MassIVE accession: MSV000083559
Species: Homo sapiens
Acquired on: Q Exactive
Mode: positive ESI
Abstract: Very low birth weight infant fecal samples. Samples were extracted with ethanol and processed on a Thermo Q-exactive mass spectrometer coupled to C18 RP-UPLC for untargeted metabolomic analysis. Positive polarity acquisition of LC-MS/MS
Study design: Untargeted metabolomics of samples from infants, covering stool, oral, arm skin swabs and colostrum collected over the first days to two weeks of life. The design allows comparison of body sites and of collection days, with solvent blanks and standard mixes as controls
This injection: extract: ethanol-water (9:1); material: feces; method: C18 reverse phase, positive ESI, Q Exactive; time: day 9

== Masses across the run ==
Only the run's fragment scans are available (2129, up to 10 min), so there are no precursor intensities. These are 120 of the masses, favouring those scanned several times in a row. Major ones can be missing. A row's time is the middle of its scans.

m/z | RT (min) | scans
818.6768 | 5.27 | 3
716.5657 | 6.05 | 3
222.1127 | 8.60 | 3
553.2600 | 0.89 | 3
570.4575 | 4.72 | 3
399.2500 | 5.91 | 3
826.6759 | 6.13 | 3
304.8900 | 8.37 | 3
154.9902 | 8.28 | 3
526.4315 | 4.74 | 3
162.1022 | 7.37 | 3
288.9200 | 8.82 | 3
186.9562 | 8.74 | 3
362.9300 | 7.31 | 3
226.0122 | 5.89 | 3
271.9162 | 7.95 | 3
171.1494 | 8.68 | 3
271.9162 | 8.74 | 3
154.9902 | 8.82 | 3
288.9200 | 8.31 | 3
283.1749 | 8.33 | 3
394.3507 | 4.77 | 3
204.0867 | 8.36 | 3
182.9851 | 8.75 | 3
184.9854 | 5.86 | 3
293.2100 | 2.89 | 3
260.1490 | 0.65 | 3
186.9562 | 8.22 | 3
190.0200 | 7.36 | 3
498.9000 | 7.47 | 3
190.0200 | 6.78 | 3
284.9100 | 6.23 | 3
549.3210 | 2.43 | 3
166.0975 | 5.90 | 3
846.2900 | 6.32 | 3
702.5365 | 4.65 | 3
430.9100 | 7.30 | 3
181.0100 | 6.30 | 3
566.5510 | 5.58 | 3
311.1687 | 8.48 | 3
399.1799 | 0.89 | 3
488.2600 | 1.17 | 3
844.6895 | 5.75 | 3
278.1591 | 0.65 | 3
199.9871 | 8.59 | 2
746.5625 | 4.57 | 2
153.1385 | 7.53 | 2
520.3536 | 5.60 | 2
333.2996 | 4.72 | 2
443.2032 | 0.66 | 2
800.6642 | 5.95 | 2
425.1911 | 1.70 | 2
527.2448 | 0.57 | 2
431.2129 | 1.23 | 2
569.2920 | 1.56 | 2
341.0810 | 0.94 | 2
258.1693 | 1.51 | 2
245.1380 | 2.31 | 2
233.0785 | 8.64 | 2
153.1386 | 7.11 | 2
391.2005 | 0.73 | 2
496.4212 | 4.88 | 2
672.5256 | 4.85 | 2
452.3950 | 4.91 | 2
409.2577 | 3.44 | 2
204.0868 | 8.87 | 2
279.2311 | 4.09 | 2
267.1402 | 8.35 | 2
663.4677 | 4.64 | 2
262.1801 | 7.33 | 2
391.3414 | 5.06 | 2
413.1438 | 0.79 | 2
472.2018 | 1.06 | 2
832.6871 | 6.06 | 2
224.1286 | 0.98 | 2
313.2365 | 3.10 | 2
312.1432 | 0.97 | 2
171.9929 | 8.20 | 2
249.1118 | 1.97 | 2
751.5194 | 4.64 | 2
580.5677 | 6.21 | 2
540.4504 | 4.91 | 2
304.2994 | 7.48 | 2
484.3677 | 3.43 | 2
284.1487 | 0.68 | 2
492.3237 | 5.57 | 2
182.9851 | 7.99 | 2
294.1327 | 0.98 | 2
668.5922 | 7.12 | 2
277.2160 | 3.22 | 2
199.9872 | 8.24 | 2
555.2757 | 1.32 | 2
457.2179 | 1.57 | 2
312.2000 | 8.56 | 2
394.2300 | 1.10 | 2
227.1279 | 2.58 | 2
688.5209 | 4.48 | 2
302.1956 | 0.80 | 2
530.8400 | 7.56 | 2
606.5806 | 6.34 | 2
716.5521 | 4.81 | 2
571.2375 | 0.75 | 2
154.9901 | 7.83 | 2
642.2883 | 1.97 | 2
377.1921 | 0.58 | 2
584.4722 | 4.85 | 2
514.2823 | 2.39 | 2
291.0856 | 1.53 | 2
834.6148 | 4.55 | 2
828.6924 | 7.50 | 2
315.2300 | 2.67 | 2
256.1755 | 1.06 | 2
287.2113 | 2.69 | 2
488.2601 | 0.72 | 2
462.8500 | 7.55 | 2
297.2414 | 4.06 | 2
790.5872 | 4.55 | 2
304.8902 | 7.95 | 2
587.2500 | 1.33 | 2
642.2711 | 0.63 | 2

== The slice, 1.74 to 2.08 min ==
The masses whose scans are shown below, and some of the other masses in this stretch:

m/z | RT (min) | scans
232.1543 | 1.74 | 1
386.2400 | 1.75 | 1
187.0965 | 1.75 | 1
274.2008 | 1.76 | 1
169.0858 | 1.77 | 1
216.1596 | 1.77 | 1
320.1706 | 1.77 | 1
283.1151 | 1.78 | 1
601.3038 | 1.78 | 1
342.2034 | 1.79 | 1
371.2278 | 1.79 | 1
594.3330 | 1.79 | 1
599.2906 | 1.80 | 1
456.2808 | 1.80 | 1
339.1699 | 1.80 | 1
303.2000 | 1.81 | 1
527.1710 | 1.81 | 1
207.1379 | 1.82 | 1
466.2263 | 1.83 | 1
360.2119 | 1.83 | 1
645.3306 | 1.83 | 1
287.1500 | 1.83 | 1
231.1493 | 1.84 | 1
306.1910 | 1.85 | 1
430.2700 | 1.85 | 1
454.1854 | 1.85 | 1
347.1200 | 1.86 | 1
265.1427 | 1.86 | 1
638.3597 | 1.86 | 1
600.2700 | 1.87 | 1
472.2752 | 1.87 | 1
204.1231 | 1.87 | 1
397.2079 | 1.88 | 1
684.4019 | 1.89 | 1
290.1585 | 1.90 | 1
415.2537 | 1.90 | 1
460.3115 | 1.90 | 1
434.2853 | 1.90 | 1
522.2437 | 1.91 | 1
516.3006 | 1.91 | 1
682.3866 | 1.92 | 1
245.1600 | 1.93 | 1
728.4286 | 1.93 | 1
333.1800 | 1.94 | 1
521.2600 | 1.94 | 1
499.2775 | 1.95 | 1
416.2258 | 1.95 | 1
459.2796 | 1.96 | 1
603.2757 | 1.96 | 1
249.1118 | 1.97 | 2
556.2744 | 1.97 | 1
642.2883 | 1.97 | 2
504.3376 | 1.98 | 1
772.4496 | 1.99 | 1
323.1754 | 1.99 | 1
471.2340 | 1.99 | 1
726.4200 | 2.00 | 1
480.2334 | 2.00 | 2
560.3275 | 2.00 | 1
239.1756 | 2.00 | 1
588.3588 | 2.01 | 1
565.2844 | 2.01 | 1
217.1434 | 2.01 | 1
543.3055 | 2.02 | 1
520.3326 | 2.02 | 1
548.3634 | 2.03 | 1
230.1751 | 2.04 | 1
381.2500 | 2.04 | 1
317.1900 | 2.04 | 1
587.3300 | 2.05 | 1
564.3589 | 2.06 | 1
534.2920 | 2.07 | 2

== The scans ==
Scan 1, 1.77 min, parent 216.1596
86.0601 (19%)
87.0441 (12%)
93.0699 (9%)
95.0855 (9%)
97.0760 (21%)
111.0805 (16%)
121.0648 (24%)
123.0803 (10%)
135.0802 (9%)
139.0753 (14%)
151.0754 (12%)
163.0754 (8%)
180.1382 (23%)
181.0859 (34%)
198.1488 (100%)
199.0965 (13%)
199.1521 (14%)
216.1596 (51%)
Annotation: The ion is C11H22NO3+.
Peaks: 216.1596 C11H22NO3+ (precursor); 198.1488 C11H20NO2+; 180.1382 C11H18NO+; 139.0753 C8H11O2+; 135.0802 C9H11O+; 123.0803 C8H11O+; 121.0648 C8H9O+; 111.0805 C7H11O+; 95.0855 C7H11+; 93.0699 C7H9+; 87.0441 C4H7O2+; 86.0601 C4H8NO+

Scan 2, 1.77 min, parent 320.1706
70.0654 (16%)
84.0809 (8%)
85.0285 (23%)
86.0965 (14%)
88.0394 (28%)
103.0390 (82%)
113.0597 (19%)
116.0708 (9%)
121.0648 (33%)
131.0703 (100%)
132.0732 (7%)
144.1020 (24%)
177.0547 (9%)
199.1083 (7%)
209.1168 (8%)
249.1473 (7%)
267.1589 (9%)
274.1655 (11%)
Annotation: Ion C14H26NO7+, likely [M+H]+ of C14H25NO7; structure open. This scan alone may not settle the call.
Peaks: 274.1655 C13H24NO5+; 209.1168 C12H17O3+; 144.1020 C7H14NO2+; 131.0703 C6H11O3+; 121.0648 C8H9O+; 116.0708 C5H10NO2+; 113.0597 C6H9O2+; 103.0390 C4H7O3+; 88.0394 C3H6NO2+; 86.0965 C5H12N+; 85.0285 C4H5O2+; 84.0809 C5H10N+; 70.0654 C4H8N+

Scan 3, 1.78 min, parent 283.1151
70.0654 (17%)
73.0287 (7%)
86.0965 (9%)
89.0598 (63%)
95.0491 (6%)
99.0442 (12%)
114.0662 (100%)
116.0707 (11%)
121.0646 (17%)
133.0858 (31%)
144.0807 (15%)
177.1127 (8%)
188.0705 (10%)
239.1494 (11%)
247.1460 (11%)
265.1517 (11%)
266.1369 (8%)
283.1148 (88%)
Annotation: Small ions: 144.0807 C10H10N+, 116.0707 C5H10NO2+, 89.0598 C4H9O2+, 86.0965 C5H12N+, 73.0287 C3H5O2+, 70.0654 C4H8N+. Possible markers: 89.0598 (polyethylene glycol unit), 70.0654 (proline immonium).

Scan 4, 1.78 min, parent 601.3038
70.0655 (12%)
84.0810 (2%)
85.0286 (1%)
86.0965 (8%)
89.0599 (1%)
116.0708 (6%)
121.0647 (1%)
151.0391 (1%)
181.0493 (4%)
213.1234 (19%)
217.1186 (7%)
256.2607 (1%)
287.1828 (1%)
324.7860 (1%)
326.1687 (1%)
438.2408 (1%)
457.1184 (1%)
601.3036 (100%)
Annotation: Small ions: 116.0708 C5H10NO2+, 89.0599 C4H9O2+, 86.0965 C5H12N+, 85.0286 C4H5O2+, 84.0810 C5H10N+, 70.0655 C4H8N+. Possible markers: 86.0965 (leucine or isoleucine immonium), 70.0655 (proline immonium).

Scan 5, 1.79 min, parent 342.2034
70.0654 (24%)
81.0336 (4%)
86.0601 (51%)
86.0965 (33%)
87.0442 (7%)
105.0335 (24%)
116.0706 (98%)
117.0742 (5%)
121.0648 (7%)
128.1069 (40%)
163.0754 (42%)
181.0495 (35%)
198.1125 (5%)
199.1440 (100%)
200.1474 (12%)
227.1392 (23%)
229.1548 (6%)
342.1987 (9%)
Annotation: Best ion formula, uncertain: C16H28N3O5+. Another ion of the same compound would help confirm this.
Peaks: 342.1987 C16H28N3O5+ (precursor); 229.1548 C11H21N2O3+; 227.1392 C11H19N2O3+; 199.1440 C10H19N2O2+; 198.1125 C10H16NO3+; 181.0495 C9H9O4+; 163.0754 C10H11O2+; 128.1069 C7H14NO+; 121.0648 C8H9O+; 116.0706 C5H10NO2+; 105.0335 C7H5O+; 87.0442 C4H7O2+; 86.0965 C5H12N+; 86.0601 C4H8NO+; 81.0336 C5H5O+; 70.0654 C4H8N+

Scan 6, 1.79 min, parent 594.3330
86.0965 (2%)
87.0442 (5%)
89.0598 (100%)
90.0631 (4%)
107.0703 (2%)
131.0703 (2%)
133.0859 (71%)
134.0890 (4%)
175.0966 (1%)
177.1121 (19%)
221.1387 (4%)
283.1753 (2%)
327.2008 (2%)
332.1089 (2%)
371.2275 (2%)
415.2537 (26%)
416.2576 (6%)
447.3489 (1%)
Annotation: Ion C24H52NO15+, likely [M+NH4]+ of C24H48O15; structure open. Class: Organooxygen compounds.
Peaks: 415.2537 C18H39O10+; 177.1121 C8H17O4+; 133.0859 C6H13O3+; 89.0598 C4H9O2+; 87.0442 C4H7O2+
Chance of each structure for C24H48O15 [M+NH4]+: OCCOCCOCCOCCOCCOCCOCCOCCOCCOC1OC(CO)C(O)C(O)C1O (in silico), p=0.21; something else, p=0.79

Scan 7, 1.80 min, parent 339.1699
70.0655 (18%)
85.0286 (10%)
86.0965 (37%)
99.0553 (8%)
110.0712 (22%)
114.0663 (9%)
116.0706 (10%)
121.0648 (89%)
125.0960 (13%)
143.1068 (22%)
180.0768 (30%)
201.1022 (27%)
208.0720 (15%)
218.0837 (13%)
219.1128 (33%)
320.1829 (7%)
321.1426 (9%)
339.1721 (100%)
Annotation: Ion C20H23N2O3+, likely [M+H]+ of C20H22N2O3; structure open.
Peaks: 339.1721 C20H23N2O3+ (precursor); 219.1128 C12H15N2O2+; 218.0837 C15H10N2+•; 201.1022 C12H13N2O+; 143.1068 C8H15O2+; 125.0960 C8H13O+; 121.0648 C8H9O+; 116.0706 C5H10NO2+; 99.0553 C4H7N2O+; 86.0965 C5H12N+; 85.0286 C4H5O2+; 70.0655 C4H8N+

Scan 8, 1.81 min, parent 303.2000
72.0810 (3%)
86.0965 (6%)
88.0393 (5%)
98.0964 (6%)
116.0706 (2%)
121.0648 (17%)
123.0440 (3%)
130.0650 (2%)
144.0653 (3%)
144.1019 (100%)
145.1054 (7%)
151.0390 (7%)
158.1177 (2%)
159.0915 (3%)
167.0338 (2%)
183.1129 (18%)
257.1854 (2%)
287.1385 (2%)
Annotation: Small ions: 98.0964 C6H12N+, 88.0393 C3H6NO2+, 86.0965 C5H12N+.

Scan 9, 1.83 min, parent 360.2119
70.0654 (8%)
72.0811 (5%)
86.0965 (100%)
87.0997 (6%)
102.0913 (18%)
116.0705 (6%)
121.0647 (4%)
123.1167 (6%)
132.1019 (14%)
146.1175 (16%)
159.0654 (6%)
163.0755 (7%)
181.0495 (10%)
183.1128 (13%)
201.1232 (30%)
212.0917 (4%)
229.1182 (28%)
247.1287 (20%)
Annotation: Ion C16H30N3O6+, likely [M+H]+ of C16H29N3O6; structure open.
Peaks: 247.1287 C10H19N2O5+; 229.1182 C10H17N2O4+; 212.0917 C10H14NO4+; 201.1232 C9H17N2O3+; 183.1128 C9H15N2O2+; 181.0495 C9H9O4+; 163.0755 C10H11O2+; 159.0654 C7H11O4+; 146.1175 C7H16NO2+; 132.1019 C6H14NO2+; 123.1167 C9H15+; 121.0647 C8H9O+; 116.0705 C5H10NO2+; 102.0913 C5H12NO+; 86.0965 C5H12N+; 72.0811 C4H10N+; 70.0654 C4H8N+
Chance of each structure for C16H29N3O6 [M+H]+: Ile-Asp-Ile, CCC(C)C(N)C(=O)NC(CC(=O)O)C(=O)NC(C(=O)O)C(C)CC, p=0.13; Leu-Asp-Ile, CCC(C)C(NC(=O)C(CC(=O)O)NC(=O)C(N)CC(C)C)C(=O)O, p=0.08; Ile-Asp-Leu, CCC(C)C(N)C(=O)NC(CC(=O)O)C(=O)NC(CC(C)C)C(=O)O, p=0.06; Leu-Asp-Leu, CC(C)CC(N)C(=O)NC(CC(=O)O)C(=O)NC(CC(C)C)C(=O)O, p=0.06; something else, p=0.67

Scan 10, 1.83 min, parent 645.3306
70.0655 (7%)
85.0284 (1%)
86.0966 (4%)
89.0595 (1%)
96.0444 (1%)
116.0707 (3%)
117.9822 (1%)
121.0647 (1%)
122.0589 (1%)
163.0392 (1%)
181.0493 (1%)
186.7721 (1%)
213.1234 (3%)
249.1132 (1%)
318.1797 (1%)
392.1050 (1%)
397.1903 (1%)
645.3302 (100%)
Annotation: Small ions: 116.0707 C5H10NO2+, 89.0595 C4H9O2+, 86.0966 C5H12N+, 85.0284 C4H5O2+, 70.0655 C4H8N+. Possible markers: 89.0595 (polyethylene glycol unit), 86.0966 (leucine or isoleucine immonium), 70.0655 (proline immonium).

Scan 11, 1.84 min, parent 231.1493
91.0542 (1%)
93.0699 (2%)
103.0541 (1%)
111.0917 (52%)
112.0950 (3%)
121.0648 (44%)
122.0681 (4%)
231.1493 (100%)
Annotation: The ion is C14H19N2O+.
Peaks: 231.1493 C14H19N2O+ (precursor); 121.0648 C8H9O+; 111.0917 C6H11N2+; 93.0699 C7H9+

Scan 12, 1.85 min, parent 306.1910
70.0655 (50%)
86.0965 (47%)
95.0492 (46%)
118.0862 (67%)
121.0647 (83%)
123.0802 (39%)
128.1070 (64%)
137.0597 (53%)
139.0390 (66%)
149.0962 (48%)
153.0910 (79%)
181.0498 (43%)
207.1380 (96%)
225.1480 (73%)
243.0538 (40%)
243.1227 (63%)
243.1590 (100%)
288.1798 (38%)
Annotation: Best ion formula, uncertain: C14H28NO6+.
Peaks: 288.1798 C14H26NO5+; 243.1590 C13H23O4+; 243.1227 C12H19O5+; 225.1480 C13H21O3+; 207.1380 C13H19O2+; 153.0910 C9H13O2+; 149.0962 C10H13O+; 139.0390 C7H7O3+; 137.0597 C8H9O2+; 128.1070 C7H14NO+; 123.0802 C8H11O+; 121.0647 C8H9O+; 118.0862 C5H12NO2+; 95.0492 C6H7O+; 86.0965 C5H12N+; 70.0655 C4H8N+

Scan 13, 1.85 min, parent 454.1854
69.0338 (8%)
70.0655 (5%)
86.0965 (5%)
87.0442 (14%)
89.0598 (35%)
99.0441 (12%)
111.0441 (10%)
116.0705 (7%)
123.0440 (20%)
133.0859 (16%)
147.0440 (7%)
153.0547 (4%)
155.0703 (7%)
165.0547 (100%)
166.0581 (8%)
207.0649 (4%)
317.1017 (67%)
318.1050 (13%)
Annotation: Best ion formula, uncertain: C25H28NO7+.
Peaks: 317.1017 C17H17O6+; 207.0649 C11H11O4+; 165.0547 C9H9O3+; 155.0703 C8H11O3+; 153.0547 C8H9O3+; 147.0440 C9H7O2+; 123.0440 C7H7O2+; 116.0705 C5H10NO2+; 111.0441 C6H7O2+; 99.0441 C5H7O2+; 87.0442 C4H7O2+; 86.0965 C5H12N+; 70.0655 C4H8N+; 69.0338 C4H5O+

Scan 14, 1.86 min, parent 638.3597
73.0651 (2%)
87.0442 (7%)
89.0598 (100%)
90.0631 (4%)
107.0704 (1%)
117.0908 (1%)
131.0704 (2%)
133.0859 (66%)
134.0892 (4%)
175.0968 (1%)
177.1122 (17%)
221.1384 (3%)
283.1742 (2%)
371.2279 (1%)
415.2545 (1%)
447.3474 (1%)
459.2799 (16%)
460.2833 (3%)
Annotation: Ion C26H56NO16+, likely [M+NH4]+ of C26H52O16; structure open. Class: Organooxygen compounds.
Peaks: 459.2799 C20H43O11+; 177.1122 C8H17O4+; 133.0859 C6H13O3+; 89.0598 C4H9O2+; 87.0442 C4H7O2+
Chance of each structure for C26H52O16 [M+NH4]+: OCCOCCOCCOCCOCCOCCOCCOCCOCCOCCOC1OC(CO)C(O)C(O)C1O (in silico), p=0.18; OCCOCCOCCOCCOCCOCCOCCOCCOCCOCCOCC1OC(O)C(O)C(O)C1O, p=0.04; something else, p=0.78

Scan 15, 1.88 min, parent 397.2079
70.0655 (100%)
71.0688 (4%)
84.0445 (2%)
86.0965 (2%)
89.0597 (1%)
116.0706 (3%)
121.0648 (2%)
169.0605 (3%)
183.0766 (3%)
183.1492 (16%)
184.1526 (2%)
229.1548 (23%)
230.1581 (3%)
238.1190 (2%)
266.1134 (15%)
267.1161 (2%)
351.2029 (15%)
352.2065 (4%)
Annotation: Ion C18H29N4O6+, likely [M+H]+ of C18H28N4O6; structure open. Class: Polypeptides.
Peaks: 351.2029 C17H27N4O4+; 266.1134 C12H16N3O4+; 229.1548 C11H21N2O3+; 183.1492 C10H19N2O+; 70.0655 C4H8N+
Chance of each structure for C18H28N4O6 [M+H]+: CCC(C)C(NC(=O)C1CCCN1C(=O)CNC(=O)C1CCC(=O)N1)C(=O)O (in silico), p=0.11; CC(C)CC(NC(=O)C1CCCN1C(=O)CNC(=O)C1CCC(=O)N1)C(=O)O (in silico), p=0.03; something else, p=0.86

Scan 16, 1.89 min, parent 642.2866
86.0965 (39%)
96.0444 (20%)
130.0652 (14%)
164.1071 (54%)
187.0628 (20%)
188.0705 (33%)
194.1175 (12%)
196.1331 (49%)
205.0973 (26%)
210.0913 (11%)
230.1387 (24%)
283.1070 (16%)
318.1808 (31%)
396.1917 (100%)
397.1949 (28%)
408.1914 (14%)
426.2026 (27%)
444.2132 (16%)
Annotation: Best ion formula, uncertain: C29H44N3O13+.
Peaks: 444.2132 C23H30N3O6+; 426.2026 C25H30O6+•; 408.1914 C20H28N2O7+•; 396.1917 C24H28O5+•; 318.1808 C17H24N3O3+; 283.1070 C16H15N2O3+; 230.1387 C11H20NO4+; 210.0913 C14H12NO+; 205.0973 C11H13N2O2+; 196.1331 C11H18NO2+; 194.1175 C11H16NO2+; 188.0705 C11H10NO2+; 187.0628 C11H9NO2+•; 164.1071 C10H14NO+; 130.0652 C9H8N+; 96.0444 C5H6NO+; 86.0965 C5H12N+

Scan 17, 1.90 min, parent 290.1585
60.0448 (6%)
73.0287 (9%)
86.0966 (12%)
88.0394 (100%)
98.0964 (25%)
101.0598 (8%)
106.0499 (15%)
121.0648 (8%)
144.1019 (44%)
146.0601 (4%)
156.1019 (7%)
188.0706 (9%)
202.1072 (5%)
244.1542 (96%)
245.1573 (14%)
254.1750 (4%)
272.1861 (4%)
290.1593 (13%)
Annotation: The ion is C13H24NO6+. Class: Carboxylic acids and derivatives. May be an in-source fragment.
Peaks: 290.1593 C13H24NO6+ (precursor); 244.1542 C12H22NO4+; 202.1072 C9H16NO4+; 188.0706 C11H10NO2+; 156.1019 C8H14NO2+; 146.0601 C9H8NO+; 144.1019 C7H14NO2+; 121.0648 C8H9O+; 106.0499 C3H8NO3+; 101.0598 C5H9O2+; 98.0964 C6H12N+; 88.0394 C3H6NO2+; 86.0966 C5H12N+; 73.0287 C3H5O2+; 60.0448 C2H6NO+

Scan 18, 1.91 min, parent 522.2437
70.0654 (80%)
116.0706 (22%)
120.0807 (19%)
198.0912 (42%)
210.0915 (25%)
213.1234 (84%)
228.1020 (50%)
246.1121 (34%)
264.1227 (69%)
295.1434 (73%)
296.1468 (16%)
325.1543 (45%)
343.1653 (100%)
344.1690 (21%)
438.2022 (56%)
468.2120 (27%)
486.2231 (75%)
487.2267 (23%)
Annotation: Ion C25H36N3O9+, likely [M+H]+ of C25H35N3O9; structure open. Class: Carboxylic acids and derivatives.
Peaks: 486.2231 C25H32N3O7+; 468.2120 C25H30N3O6+; 438.2022 C24H28N3O5+; 343.1653 C19H23N2O4+; 325.1543 C19H21N2O3+; 295.1434 C18H19N2O2+; 264.1227 C14H18NO4+; 246.1121 C14H16NO3+; 228.1020 C14H14NO2+; 213.1234 C10H17N2O3+; 210.0915 C14H12NO+; 198.0912 C13H12NO+; 120.0807 C8H10N+; 116.0706 C5H10NO2+; 70.0654 C4H8N+
Chance of each structure for C25H35N3O9 [M+H]+: O=C(CNC(Cc1ccccc1)C(=O)N1CCCC1C(=O)N1CCCC1C(=O)O)C(O)C(O)C(O)CO (in silico), p=0.14; O=C(O)C1CCCN1C(=O)C1CCCN1C(=O)C(Cc1ccccc1)NCC1(O)OC(CO)C(O)C1O (in silico), p=0.04; something else, p=0.82

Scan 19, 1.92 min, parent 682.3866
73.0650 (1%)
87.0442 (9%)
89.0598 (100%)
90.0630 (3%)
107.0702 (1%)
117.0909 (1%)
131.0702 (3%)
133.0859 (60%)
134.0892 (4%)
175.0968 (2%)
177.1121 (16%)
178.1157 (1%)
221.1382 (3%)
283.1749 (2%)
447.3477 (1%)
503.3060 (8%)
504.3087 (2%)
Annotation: Ion C28H60NO17+, likely [M+NH4]+ of C28H56O17; structure open. Class: Organooxygen compounds.
Peaks: 503.3060 C22H47O12+; 177.1121 C8H17O4+; 133.0859 C6H13O3+; 89.0598 C4H9O2+; 87.0442 C4H7O2+
Chance of each structure for C28H56O17 [M+NH4]+: OCCOCCOCCOCCOCCOCCOCCOCCOCCOCCOCCOC1OC(CO)C(O)C(O)C1O (in silico), p=0.16; something else, p=0.84

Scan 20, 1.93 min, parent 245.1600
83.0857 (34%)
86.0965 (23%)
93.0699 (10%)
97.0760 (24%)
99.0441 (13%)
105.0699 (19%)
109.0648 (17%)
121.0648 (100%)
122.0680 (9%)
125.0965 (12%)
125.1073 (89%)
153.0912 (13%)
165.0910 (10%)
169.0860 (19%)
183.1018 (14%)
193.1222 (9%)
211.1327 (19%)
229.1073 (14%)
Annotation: Tentative formulas, best first: C10H21N4O3+, score 0.52. If right, neutral C10H20N4O3, [M+H]+. Assuming C10H21N4O3+: fragments: 125.1073 C7H13N2+, 125.0965 C8H13O+, 121.0648 C8H9O+, 109.0648 C7H9O+, 105.0699 C8H9+, 99.0441 C5H7O2+, 97.0760 C5H9N2+, 93.0699 C7H9+, 86.0965 C5H12N+, 83.0857 C6H11+.

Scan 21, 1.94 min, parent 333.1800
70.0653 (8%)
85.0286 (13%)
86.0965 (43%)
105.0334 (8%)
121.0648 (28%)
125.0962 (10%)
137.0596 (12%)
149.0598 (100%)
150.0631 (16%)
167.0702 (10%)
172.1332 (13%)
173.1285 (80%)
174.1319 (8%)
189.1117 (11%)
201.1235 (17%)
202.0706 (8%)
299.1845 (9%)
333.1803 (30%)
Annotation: Ion C18H25N2O4+, likely [M+H]+ of C18H24N2O4; structure open. This scan alone may not settle the call.
Peaks: 333.1803 C18H25N2O4+ (precursor); 201.1235 C9H17N2O3+; 189.1117 C9H17O4+; 173.1285 C8H17N2O2+; 172.1332 C9H18NO2+; 167.0702 C9H11O3+; 149.0598 C9H9O2+; 137.0596 C8H9O2+; 125.0962 C8H13O+; 121.0648 C8H9O+; 105.0334 C7H5O+; 86.0965 C5H12N+; 85.0286 C4H5O2+; 70.0653 C4H8N+

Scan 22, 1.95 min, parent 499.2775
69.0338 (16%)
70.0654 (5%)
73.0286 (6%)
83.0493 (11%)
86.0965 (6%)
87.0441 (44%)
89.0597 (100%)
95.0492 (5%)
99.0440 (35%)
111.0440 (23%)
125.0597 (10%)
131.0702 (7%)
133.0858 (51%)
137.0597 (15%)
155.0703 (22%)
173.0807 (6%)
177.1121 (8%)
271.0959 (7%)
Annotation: Ion C22H43O12+, likely [M+H]+ of C22H42O12; structure open.
Peaks: 271.0959 C16H15O4+; 177.1121 C8H17O4+; 173.0807 C8H13O4+; 155.0703 C8H11O3+; 137.0597 C8H9O2+; 133.0858 C6H13O3+; 131.0702 C6H11O3+; 125.0597 C7H9O2+; 111.0440 C6H7O2+; 99.0440 C5H7O2+; 95.0492 C6H7O+; 89.0597 C4H9O2+; 87.0441 C4H7O2+; 83.0493 C5H7O+; 73.0286 C3H5O2+; 69.0338 C4H5O+
Chance of each structure for C22H42O12 [M+H]+: OCCOCCOCCOCCOC1COC2C(OCCOCCOCCOCCO)COC12, p=0.43; O=C(CCCCC(=O)OCCOCCOCCOCCO)OCCOCCOCCOCCO, p=0.11; something else, p=0.46

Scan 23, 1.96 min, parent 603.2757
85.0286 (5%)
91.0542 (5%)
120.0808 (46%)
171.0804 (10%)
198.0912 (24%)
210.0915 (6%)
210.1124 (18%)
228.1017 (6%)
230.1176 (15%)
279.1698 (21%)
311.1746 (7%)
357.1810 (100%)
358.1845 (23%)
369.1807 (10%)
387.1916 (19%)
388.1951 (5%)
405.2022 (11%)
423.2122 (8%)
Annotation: Neutral losses: C12H20O10 to 279.1698. Small ions: 120.0808 C8H10N+, 91.0542 C7H7+, 85.0286 C4H5O2+. Possible markers: 120.0808 (phenylalanine immonium).

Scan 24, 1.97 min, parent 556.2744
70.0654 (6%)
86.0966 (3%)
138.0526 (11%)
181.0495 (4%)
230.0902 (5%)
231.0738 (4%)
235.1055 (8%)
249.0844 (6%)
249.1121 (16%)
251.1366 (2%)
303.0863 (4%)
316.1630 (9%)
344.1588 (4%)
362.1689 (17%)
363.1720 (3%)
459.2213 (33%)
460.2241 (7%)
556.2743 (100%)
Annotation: Ion C26H39N5NaO7+, likely [M+Na]+ of C26H39N5O7; structure open. Class: Polypeptides.
Peaks: 556.2743 C26H39N5NaO7+ (precursor); 235.1055 C10H16N2NaO3+; 230.0902 C10H13N3NaO2+; 138.0526 C5H9NNaO2+; 86.0966 C5H12N+; 70.0654 C4H8N+
Chance of each structure for C26H39N5O7 [M+Na]+: CCC(C)C(NC(=O)C1CCCN1C(=O)C1CCC(=O)N1)C(=O)N1CCCC1C(=O)N1CCCC1C(=O)O (in silico), p=0.09; CC(C)CC(NC(=O)C1CCCN1C(=O)C1CCC(=O)N1)C(=O)N1CCCC1C(=O)N1CCCC1C(=O)O (in silico), p=0.04; something else, p=0.87

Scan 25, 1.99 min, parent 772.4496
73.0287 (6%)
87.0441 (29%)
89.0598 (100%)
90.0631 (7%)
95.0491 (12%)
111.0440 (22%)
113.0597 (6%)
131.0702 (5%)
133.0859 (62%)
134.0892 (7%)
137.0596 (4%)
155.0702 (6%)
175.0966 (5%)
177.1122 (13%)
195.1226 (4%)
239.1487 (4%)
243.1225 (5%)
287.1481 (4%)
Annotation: Small ions: 89.0598 C4H9O2+, 87.0441 C4H7O2+, 73.0287 C3H5O2+. Possible markers: 89.0598 (polyethylene glycol unit).

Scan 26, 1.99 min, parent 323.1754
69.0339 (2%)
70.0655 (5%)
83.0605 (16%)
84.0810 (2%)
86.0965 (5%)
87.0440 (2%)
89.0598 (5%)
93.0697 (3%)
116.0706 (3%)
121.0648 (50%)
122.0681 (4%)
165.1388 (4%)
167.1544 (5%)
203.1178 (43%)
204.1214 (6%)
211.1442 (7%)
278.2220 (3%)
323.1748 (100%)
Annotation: The ion is C20H23N2O2+.
Peaks: 323.1748 C20H23N2O2+ (precursor); 203.1178 C12H15N2O+; 165.1388 C10H17N2+; 121.0648 C8H9O+; 116.0706 C5H10NO2+; 93.0697 C7H9+; 86.0965 C5H12N+; 84.0810 C5H10N+; 83.0605 C4H7N2+; 70.0655 C4H8N+; 69.0339 C4H5O+
Chance of each structure for C20H23N2O2 [M]+: Cc1n(CCc2ccc(O)cc2)cc[n+]1CCc1ccc(O)cc1 (in silico), p=0.13; something else, p=0.87

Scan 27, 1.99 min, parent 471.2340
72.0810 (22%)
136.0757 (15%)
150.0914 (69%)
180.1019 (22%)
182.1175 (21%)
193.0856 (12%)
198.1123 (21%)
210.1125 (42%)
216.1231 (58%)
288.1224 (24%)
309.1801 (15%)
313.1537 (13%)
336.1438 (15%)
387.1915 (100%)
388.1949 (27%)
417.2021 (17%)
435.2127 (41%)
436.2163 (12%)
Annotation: Neutral losses: 2 H2O to 435.2127, 3 H2O to 417.2021, C6H10O5 to 309.1801. Tentative formulas, best first: C22H35N2O9+, score 0.66. If right, neutral C22H34N2O9, [M+H]+. Assuming C22H35N2O9+: peaks explained: 435.2127 C22H31N2O7+, 417.2021 C22H29N2O6+, 387.1915 C21H27N2O5+, 336.1438 C17H22NO6+, 309.1801 C16H25N2O4+, 216.1231 C10H18NO4+, 210.1125 C11H16NO3+, 198.1123 C10H16NO3+, 193.0856 C11H13O3+, 182.1175 C10H16NO2+, 180.1019 C10H14NO2+, 150.0914 C9H12NO+, 136.0757 C8H10NO+, 72.0810 C4H10N+.

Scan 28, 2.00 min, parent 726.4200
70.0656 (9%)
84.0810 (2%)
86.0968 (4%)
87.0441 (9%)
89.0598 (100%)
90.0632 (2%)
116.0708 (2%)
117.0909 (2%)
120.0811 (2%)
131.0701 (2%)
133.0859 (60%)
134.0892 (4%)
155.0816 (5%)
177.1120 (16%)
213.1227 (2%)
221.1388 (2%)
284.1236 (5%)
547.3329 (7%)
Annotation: Small ions: 89.0598 C4H9O2+, 87.0441 C4H7O2+, 70.0656 C4H8N+. Possible markers: 89.0598 (polyethylene glycol unit).

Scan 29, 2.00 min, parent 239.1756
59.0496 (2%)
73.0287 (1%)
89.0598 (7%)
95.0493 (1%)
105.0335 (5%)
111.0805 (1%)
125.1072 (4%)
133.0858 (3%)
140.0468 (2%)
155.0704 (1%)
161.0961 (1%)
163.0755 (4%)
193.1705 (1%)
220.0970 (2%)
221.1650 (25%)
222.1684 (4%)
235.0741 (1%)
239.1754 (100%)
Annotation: The ion is C13H23N2O2+.
Peaks: 239.1754 C13H23N2O2+ (precursor); 221.1650 C13H21N2O+; 125.1072 C7H13N2+; 111.0805 C7H11O+; 105.0335 C7H5O+; 95.0493 C6H7O+; 59.0496 C3H7O+

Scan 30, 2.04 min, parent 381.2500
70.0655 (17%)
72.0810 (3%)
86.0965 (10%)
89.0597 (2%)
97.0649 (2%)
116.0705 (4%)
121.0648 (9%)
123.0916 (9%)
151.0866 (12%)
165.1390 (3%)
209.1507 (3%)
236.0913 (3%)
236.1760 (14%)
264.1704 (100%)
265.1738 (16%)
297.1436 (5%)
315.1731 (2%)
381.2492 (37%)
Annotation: Small ions: 123.0916 C7H11N2+, 86.0965 C5H12N+, 70.0655 C4H8N+. Possible markers: 70.0655 (proline immonium). Tentative formulas, best first: C19H33N4O4+, score 0.17.

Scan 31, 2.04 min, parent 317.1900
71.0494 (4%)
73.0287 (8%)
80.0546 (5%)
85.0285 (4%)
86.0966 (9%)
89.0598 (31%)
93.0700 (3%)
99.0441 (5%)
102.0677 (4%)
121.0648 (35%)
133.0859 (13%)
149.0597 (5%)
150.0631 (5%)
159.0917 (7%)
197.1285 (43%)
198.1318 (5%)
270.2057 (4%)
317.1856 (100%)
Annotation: Small ions: 93.0700 C7H9+, 89.0598 C4H9O2+, 86.0966 C5H12N+, 85.0285 C4H5O2+, 73.0287 C3H5O2+, 71.0494 C4H7O+. Possible markers: 89.0598 (polyethylene glycol unit), 86.0966 (leucine or isoleucine immonium). Tentative formulas, best first: C15H29N2O3S+, score 0.15.

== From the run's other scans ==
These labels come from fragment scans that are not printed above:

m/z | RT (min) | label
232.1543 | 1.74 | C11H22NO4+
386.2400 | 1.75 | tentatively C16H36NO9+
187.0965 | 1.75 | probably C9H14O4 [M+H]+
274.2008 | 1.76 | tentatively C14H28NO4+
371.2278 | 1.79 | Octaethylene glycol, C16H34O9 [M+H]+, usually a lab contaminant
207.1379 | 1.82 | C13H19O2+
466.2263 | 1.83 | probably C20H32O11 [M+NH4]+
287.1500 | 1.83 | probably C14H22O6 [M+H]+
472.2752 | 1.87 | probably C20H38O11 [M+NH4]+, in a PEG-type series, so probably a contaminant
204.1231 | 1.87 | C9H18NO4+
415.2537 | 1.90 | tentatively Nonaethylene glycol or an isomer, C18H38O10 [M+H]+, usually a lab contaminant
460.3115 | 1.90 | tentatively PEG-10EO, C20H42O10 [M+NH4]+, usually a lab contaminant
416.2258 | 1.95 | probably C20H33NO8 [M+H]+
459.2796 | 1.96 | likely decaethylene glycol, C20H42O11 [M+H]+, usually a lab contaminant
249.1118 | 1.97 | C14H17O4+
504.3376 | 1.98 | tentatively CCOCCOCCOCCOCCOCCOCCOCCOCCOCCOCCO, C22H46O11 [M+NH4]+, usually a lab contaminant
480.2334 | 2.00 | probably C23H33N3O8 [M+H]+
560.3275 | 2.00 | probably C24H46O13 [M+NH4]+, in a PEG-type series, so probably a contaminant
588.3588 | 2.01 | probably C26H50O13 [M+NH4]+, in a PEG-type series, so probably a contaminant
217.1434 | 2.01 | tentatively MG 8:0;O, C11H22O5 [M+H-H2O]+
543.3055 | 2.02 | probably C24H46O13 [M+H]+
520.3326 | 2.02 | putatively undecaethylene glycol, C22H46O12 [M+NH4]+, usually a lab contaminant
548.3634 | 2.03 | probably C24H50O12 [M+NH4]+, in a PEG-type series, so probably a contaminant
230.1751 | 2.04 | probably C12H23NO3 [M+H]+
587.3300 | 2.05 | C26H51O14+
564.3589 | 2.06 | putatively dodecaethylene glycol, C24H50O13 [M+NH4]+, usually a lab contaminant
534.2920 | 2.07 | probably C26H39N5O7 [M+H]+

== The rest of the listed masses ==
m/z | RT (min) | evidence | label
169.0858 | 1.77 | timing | probably [M+H-H2O]+ of the molecule that gives 187.0965 (C9H14O4)
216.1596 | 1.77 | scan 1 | C11H22NO3+
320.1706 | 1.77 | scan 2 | probably C14H25NO7 [M+H]+
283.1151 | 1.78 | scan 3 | unassigned
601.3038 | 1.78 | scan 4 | unassigned
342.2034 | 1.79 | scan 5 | tentatively C16H28N3O5+
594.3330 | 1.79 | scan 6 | probably C24H48O15 [M+NH4]+
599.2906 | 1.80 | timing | probably [M+Na]+ of the molecule that gives 594.3330 (C24H48O15)
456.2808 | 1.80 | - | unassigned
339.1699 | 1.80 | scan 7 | probably C20H22N2O3 [M+H]+
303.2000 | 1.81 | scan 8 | unassigned
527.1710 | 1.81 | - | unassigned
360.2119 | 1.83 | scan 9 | probably C16H29N3O6 [M+H]+
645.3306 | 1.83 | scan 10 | unassigned
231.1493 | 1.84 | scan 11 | C14H19N2O+
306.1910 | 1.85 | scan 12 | tentatively C14H28NO6+
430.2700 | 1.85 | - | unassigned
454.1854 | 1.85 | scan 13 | tentatively C25H28NO7+
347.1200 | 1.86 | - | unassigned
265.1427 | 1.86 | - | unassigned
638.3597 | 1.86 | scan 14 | probably C26H52O16 [M+NH4]+
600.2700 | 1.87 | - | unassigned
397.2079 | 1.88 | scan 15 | probably C18H28N4O6 [M+H]+
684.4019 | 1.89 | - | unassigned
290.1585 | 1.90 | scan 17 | C13H24NO6+
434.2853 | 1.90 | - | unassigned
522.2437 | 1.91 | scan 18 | probably C25H35N3O9 [M+H]+
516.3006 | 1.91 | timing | probably [M+NH4]+ of the molecule that gives 499.2775 (C22H42O12)
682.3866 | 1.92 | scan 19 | probably C28H56O17 [M+NH4]+
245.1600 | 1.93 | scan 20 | unassigned
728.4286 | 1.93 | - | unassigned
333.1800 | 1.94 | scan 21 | probably C18H24N2O4 [M+H]+
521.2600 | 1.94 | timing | probably [M+Na]+ of the molecule that gives 499.2775 (C22H42O12)
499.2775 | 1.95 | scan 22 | probably C22H42O12 [M+H]+
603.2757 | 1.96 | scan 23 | unassigned
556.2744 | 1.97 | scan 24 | probably C26H39N5O7 [M+Na]+
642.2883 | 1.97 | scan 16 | tentatively C29H44N3O13+
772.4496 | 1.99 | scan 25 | unassigned
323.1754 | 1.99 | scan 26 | C20H23N2O2+
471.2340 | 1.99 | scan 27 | unassigned
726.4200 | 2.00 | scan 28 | unassigned
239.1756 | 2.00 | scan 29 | C13H23N2O2+
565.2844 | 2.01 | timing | probably [M+Na]+ of the molecule that gives 543.3055 (C24H46O13)
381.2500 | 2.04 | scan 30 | unassigned
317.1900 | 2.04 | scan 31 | unassigned

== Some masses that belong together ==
- At 1.75 min, 2 masses probably come from one molecule, C9H14O4: 187.0965 [M+H]+ and 169.0858 [M+H-H2O]+.
- At 1.79 min, 2 masses probably come from one molecule, C24H48O15: 594.3330 [M+NH4]+ and 599.2906 [M+Na]+.
- At 1.95 min, 3 masses probably come from one molecule, C22H42O12: 499.2775 [M+H]+, 521.2600 [M+Na]+ and 516.3006 [M+NH4]+.
- At 2.02 min, 2 masses probably come from one molecule, C24H46O13: 543.3055 [M+H]+ and 565.2844 [M+Na]+.